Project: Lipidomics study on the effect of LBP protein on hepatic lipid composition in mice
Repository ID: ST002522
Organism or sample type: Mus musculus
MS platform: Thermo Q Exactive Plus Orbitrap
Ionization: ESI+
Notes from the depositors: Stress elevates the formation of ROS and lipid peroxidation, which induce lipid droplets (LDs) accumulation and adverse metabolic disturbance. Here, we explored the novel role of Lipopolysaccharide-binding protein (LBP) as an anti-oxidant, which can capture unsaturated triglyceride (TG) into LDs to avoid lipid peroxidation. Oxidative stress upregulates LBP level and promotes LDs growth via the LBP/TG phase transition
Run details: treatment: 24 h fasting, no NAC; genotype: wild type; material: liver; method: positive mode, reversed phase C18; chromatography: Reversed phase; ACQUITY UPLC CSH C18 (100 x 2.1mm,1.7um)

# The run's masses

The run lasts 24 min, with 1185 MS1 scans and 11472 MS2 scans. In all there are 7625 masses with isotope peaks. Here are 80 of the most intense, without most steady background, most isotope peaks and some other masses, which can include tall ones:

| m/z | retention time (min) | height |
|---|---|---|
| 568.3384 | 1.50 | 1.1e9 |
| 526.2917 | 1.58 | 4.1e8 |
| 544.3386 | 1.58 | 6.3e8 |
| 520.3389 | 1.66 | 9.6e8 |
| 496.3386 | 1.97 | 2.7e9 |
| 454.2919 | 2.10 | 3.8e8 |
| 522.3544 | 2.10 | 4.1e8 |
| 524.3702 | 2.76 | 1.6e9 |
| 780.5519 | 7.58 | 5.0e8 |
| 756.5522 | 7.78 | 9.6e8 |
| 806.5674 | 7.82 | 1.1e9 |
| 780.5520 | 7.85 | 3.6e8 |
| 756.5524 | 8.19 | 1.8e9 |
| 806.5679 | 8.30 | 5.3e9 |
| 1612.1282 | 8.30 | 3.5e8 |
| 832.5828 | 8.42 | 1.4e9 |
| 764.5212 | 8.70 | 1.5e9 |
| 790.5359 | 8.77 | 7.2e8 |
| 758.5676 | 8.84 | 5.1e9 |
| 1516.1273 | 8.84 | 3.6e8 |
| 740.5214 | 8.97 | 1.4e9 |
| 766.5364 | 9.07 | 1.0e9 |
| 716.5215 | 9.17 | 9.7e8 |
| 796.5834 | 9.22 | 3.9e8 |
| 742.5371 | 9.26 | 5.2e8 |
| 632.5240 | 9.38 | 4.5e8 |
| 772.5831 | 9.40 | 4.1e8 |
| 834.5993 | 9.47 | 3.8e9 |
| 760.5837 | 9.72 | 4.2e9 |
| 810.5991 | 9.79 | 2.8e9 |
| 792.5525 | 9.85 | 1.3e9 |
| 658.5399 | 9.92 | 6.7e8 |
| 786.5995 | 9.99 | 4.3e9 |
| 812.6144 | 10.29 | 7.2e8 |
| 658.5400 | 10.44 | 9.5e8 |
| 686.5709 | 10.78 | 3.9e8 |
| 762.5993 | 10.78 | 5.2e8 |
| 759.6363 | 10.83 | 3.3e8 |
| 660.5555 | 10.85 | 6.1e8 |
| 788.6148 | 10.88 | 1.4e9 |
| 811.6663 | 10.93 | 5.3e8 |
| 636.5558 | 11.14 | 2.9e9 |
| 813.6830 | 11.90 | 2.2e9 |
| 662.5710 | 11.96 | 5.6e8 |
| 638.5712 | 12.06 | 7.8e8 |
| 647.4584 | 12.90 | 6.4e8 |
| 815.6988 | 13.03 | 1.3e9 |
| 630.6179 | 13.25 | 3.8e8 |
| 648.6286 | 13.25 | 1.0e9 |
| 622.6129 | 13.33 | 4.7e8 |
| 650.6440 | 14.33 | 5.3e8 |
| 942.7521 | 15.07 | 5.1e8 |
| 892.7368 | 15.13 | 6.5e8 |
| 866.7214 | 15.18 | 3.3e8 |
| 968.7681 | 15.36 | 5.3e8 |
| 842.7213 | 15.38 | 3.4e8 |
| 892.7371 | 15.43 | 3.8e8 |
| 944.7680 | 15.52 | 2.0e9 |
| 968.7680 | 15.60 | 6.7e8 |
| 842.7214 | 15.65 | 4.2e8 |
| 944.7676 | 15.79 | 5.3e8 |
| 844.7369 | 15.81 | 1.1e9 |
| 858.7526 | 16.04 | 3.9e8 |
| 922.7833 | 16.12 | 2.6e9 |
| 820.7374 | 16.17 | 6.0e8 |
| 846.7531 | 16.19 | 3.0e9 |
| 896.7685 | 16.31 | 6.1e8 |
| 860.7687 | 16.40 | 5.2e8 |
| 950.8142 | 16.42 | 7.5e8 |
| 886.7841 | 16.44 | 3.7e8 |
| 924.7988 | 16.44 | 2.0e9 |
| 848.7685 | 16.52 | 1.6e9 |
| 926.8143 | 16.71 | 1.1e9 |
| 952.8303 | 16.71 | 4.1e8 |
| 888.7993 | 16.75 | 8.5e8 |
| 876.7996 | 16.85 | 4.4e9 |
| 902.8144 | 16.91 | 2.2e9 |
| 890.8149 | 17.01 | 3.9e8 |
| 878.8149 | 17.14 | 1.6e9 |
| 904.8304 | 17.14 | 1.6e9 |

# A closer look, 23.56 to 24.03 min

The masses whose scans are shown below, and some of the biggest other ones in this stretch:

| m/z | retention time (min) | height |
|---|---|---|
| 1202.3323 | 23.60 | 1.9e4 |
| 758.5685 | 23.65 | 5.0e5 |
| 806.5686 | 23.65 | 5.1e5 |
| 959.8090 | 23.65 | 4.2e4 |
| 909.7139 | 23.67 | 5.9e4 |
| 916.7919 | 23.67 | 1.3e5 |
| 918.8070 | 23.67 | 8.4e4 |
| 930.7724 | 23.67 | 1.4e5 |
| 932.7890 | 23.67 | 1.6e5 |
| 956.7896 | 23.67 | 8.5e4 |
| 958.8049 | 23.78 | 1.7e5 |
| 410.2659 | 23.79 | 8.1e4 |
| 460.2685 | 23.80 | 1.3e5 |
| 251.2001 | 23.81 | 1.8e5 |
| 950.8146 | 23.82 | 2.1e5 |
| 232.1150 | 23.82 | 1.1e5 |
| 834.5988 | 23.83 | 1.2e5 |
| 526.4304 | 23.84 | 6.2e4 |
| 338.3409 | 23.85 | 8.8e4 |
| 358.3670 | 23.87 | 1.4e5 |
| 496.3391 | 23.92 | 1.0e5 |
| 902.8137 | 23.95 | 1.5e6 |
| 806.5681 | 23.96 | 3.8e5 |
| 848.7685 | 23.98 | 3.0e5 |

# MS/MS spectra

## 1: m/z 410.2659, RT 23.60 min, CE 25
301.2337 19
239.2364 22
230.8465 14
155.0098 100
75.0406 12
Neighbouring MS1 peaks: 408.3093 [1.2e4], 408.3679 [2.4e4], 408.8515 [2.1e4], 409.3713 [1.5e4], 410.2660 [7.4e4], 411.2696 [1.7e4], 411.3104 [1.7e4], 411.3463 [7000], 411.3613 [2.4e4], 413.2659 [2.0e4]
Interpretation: Tentative composition C19H41NO6P+.
Fragment ions:
- 155.0098 C3H8O5P+
- 239.2364 C16H31O+ (C3H10NO5P lost)

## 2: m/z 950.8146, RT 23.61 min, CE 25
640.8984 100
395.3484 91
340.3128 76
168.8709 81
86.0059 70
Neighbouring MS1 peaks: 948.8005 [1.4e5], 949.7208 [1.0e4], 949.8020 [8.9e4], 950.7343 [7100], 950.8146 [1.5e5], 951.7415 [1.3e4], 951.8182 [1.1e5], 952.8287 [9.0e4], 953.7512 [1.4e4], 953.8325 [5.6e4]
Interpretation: Tentative composition C61H108NO6+.

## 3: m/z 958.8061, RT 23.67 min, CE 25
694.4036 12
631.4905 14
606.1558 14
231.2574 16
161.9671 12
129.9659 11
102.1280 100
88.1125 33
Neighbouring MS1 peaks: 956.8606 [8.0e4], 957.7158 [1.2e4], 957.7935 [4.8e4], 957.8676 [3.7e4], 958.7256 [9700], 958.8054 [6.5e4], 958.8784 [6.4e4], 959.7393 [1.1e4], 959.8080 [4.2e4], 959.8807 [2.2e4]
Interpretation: Low-mass fragments fit 102.1280 C6H16N+, 88.1125 C5H14N+. No confident formula. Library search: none. The spectrum may be mixed.

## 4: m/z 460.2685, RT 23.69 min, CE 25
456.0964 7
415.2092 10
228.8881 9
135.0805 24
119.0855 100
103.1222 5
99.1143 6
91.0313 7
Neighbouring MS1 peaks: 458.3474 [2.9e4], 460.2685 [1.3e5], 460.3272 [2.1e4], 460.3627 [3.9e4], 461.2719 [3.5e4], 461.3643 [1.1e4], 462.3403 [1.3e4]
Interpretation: Tentative composition C26H38NO6+. This scan alone may not settle the call.
Fragment ions:
- 119.0855 C9H11+
- 135.0805 C9H11O+

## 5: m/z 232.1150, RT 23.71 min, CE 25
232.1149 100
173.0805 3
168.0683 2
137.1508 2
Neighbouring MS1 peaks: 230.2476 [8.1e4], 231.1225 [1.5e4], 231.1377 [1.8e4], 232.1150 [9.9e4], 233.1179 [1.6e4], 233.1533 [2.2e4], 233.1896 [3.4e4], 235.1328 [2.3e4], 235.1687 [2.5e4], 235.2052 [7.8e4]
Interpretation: Tentative composition C8H19NNaO5+. This ion alone may not settle the call.

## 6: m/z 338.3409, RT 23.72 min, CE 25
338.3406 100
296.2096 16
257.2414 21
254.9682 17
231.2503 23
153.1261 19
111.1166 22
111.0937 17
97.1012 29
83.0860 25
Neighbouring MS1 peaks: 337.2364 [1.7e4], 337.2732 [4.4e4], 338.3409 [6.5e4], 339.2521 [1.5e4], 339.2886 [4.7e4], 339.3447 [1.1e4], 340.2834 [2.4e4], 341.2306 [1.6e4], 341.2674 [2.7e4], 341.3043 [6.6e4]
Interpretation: The ion is C22H44NO+.

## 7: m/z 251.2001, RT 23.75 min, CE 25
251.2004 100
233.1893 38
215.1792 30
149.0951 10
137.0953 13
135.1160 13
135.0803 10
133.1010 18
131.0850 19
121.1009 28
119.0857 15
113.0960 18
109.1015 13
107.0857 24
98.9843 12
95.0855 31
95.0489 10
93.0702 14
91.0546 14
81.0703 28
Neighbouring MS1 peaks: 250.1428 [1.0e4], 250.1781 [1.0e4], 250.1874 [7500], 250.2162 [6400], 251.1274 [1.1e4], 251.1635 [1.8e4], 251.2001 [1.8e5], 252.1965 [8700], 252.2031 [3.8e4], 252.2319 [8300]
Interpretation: The ion is C16H27O2+.
Fragment ions:
- 81.0703 C6H9+ (C10H18O2 lost)
- 91.0546 C7H7+ (C9H20O2 lost)
- 93.0702 C7H9+ (C9H18O2 lost)
- 95.0489 C6H7O+ (C10H20O lost)
- 95.0855 C7H11+ (C9H16O2 lost)
- 107.0857 C8H11+ (C8H16O2 lost)
- 109.1015 C8H13+ (C8H14O2 lost)
- 113.0960 C7H13O+ (C9H14O lost)
- 119.0857 C9H11+ (C7H16O2 lost)
- 121.1009 C9H13+ (C7H14O2 lost)
- 131.0850 C10H11+
- 133.1010 C10H13+ (C6H14O2 lost)
- 135.0803 C9H11O+ (C7H16O lost)
- 215.1792 C16H23+ (2 H2O lost)
- 251.2004 C16H27O2+ precursor

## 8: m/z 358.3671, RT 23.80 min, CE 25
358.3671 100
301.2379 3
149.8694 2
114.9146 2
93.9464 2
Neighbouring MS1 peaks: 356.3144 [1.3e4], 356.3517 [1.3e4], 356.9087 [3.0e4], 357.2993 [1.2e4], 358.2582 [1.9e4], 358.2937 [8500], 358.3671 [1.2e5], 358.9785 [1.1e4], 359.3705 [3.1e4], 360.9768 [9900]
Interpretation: Tentative composition C22H48NO2+.

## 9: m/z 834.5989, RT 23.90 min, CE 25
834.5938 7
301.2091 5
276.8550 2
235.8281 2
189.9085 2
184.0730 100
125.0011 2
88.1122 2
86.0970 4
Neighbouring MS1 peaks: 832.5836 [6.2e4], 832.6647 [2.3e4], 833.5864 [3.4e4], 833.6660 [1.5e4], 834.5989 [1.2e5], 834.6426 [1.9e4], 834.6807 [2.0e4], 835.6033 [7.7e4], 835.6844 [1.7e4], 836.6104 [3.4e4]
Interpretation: [M+H]+ of PC 40:6, C48H84NO8P (rule-based lipid annotation).
Fragment ions:
- 86.0970 C5H12N+
- 184.0730 C5H15NO4P+
- 834.5938 C48H85NO8P+ precursor

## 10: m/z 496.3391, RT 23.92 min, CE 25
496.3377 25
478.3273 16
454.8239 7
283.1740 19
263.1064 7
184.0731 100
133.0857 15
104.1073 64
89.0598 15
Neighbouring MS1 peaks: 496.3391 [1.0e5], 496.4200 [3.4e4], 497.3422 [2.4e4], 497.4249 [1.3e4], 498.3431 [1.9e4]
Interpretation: [M+H]+ of LPC 16:0, C24H50NO7P (rule-based lipid annotation). The spectrum gives chain length, not branching or attachment site.
Fragment ions:
- 104.1073 C5H14NO+
- 184.0731 C5H15NO4P+
- 496.3377 C24H51NO7P+ precursor

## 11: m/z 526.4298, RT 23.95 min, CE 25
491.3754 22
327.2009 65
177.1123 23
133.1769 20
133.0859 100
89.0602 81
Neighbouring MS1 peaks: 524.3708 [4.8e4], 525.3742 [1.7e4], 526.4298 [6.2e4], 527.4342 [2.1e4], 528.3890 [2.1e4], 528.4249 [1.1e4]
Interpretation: Likely formula C27H56O8 ([M+NH4]+, ion C27H60NO8+).
Fragment ions:
- 327.2009 C14H31O8+ (C13H29N lost)
Ranked candidates for C27H56O8 [M+NH4]+:
- 0.19 CCCCCCCCCCCCCOCCOCCOCCOCCOCCOCCOCCO
- 0.10 CCCCCCCCCCCC(C)OCCOCCOCCOCCOCCOCCOCCO (in silico)
- 0.71 something else

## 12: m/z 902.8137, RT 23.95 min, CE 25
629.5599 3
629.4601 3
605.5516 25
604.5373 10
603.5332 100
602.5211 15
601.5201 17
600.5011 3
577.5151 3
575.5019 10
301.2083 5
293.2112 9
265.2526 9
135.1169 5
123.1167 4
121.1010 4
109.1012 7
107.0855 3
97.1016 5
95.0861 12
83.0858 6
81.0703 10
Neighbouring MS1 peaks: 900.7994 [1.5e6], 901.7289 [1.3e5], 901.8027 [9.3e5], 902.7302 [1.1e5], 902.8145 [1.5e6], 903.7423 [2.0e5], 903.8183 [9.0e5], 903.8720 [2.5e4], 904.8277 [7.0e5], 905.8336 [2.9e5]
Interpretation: triacylglycerol; TG 54:3; C57H104O6; [M+NH4]+.
Fragment ions:
- 81.0703 C6H9+
- 83.0858 C6H11+
- 95.0861 C7H11+
- 97.1016 C7H13+
- 109.1012 C8H13+
- 121.1010 C9H13+
- 123.1167 C9H15+
- 135.1169 C10H15+
- 265.2526 C18H33O+
- 293.2112 C18H29O3+
- 575.5019 C37H67O4+
- 601.5201 C39H69O4+
- 603.5332 C39H71O4+
- 605.5516 C39H73O4+

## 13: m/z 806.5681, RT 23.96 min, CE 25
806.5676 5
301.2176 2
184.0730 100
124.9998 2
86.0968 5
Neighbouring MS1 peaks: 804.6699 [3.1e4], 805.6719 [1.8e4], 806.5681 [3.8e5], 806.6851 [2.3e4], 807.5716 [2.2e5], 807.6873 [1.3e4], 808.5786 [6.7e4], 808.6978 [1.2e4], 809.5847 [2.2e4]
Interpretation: [M+H]+ of PC 38:6, C46H80NO8P.
Fragment ions:
- 86.0968 C5H12N+
- 184.0730 C5H15NO4P+
- 806.5676 C46H81NO8P+ precursor

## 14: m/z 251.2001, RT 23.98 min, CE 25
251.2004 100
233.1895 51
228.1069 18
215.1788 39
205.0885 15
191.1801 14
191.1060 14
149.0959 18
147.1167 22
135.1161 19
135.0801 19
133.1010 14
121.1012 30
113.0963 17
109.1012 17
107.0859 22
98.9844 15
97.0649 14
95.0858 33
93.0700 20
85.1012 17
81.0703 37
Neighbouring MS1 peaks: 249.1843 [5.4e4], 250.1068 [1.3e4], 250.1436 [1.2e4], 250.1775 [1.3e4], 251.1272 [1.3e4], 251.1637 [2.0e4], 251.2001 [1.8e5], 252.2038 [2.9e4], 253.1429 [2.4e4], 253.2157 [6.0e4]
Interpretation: The ion is C16H27O2+.
Fragment ions:
- 81.0703 C6H9+ (C10H18O2 lost)
- 85.1012 C6H13+ (C10H14O2 lost)
- 93.0700 C7H9+ (C9H18O2 lost)
- 95.0858 C7H11+ (C9H16O2 lost)
- 97.0649 C6H9O+ (C10H18O lost)
- 107.0859 C8H11+ (C8H16O2 lost)
- 109.1012 C8H13+ (C8H14O2 lost)
- 113.0963 C7H13O+ (C9H14O lost)
- 121.1012 C9H13+ (C7H14O2 lost)
- 133.1010 C10H13+ (C6H14O2 lost)
- 135.0801 C9H11O+ (C7H16O lost)
- 147.1167 C11H15+ (C5H12O2 lost)
- 149.0959 C10H13O+ (C6H14O lost)
- 191.1801 C14H23+ (C2H4O2 lost)
- 233.1895 C16H25O+ (H2O lost)
- 251.2004 C16H27O2+ precursor

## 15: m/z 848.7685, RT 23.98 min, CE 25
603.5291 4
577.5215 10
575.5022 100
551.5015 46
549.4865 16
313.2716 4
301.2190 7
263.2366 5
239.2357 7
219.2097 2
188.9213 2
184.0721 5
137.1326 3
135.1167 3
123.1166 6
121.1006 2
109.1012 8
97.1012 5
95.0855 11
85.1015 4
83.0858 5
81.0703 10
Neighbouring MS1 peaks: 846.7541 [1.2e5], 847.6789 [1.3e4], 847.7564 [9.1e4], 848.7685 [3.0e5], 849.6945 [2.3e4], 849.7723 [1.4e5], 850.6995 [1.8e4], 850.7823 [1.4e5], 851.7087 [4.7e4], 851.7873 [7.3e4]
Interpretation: [M+NH4]+ of TG 50:2, C53H98O6 (rule-based lipid annotation). Sum composition; the individual chains are not resolved.
Fragment ions:
- 81.0703 C6H9+
- 83.0858 C6H11+
- 95.0855 C7H11+
- 97.1012 C7H13+
- 109.1012 C8H13+
- 123.1166 C9H15+
- 263.2366 C18H31O+
- 549.4865 C35H65O4+
- 575.5022 C37H67O4+
- 577.5215 C37H69O4+

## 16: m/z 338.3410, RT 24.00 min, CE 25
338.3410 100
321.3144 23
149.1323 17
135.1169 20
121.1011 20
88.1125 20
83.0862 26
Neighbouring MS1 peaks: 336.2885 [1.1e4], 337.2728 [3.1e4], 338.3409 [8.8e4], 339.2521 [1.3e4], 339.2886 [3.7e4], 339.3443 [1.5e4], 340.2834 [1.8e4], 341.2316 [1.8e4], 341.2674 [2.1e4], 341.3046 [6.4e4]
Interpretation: Likely formula C22H43NO ([M+H]+, ion C22H44NO+).
Fragment ions:
- 83.0862 C6H11+
- 88.1125 C5H14N+
- 121.1011 C9H13+
- 135.1169 C10H15+
- 149.1323 C11H17+
- 321.3144 C22H41O+ (NH3 lost)
- 338.3410 C22H44NO+ precursor

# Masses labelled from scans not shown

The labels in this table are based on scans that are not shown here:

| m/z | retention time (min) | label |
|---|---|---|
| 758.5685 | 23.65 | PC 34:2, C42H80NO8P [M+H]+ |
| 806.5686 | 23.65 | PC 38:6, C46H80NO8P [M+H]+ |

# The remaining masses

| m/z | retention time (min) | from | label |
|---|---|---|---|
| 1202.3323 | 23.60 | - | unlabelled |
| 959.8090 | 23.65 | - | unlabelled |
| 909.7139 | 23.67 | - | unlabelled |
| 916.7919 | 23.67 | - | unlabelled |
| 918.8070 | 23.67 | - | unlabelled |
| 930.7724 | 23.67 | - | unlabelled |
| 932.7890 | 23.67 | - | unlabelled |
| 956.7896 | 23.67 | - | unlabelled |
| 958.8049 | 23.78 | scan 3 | unlabelled |
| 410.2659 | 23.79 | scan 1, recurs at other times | tentatively C19H41NO6P+ (perhaps background, or a peak's tail) |
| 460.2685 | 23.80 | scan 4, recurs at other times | tentatively C26H38NO6+ (perhaps background, or a peak's tail) |
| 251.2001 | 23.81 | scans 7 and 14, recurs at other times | C16H27O2+ (perhaps background, or a peak's tail) |
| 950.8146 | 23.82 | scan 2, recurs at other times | tentatively C61H108NO6+ (perhaps background, or a peak's tail) |
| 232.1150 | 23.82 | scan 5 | tentatively C8H19NNaO5+ |
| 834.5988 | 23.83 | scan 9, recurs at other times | PC 40:6, C48H84NO8P [M+H]+ (perhaps background, or a peak's tail) |
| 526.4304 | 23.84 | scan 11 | probably C27H56O8 [M+NH4]+ |
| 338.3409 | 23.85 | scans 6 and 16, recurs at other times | probably C22H43NO [M+H]+ (perhaps background, or a peak's tail) |
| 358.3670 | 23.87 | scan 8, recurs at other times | tentatively C22H48NO2+ (perhaps background, or a peak's tail) |
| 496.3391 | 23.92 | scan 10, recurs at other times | LPC 16:0, C24H50NO7P [M+H]+ (perhaps background, or a peak's tail) |
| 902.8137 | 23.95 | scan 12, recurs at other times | TG 54:3, C57H104O6 [M+NH4]+ (perhaps background, or a peak's tail) |
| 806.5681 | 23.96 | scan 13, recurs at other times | PC 38:6, C46H80NO8P [M+H]+ (perhaps background, or a peak's tail) |
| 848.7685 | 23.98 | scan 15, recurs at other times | TG 50:2, C53H98O6 [M+NH4]+ (perhaps background, or a peak's tail) |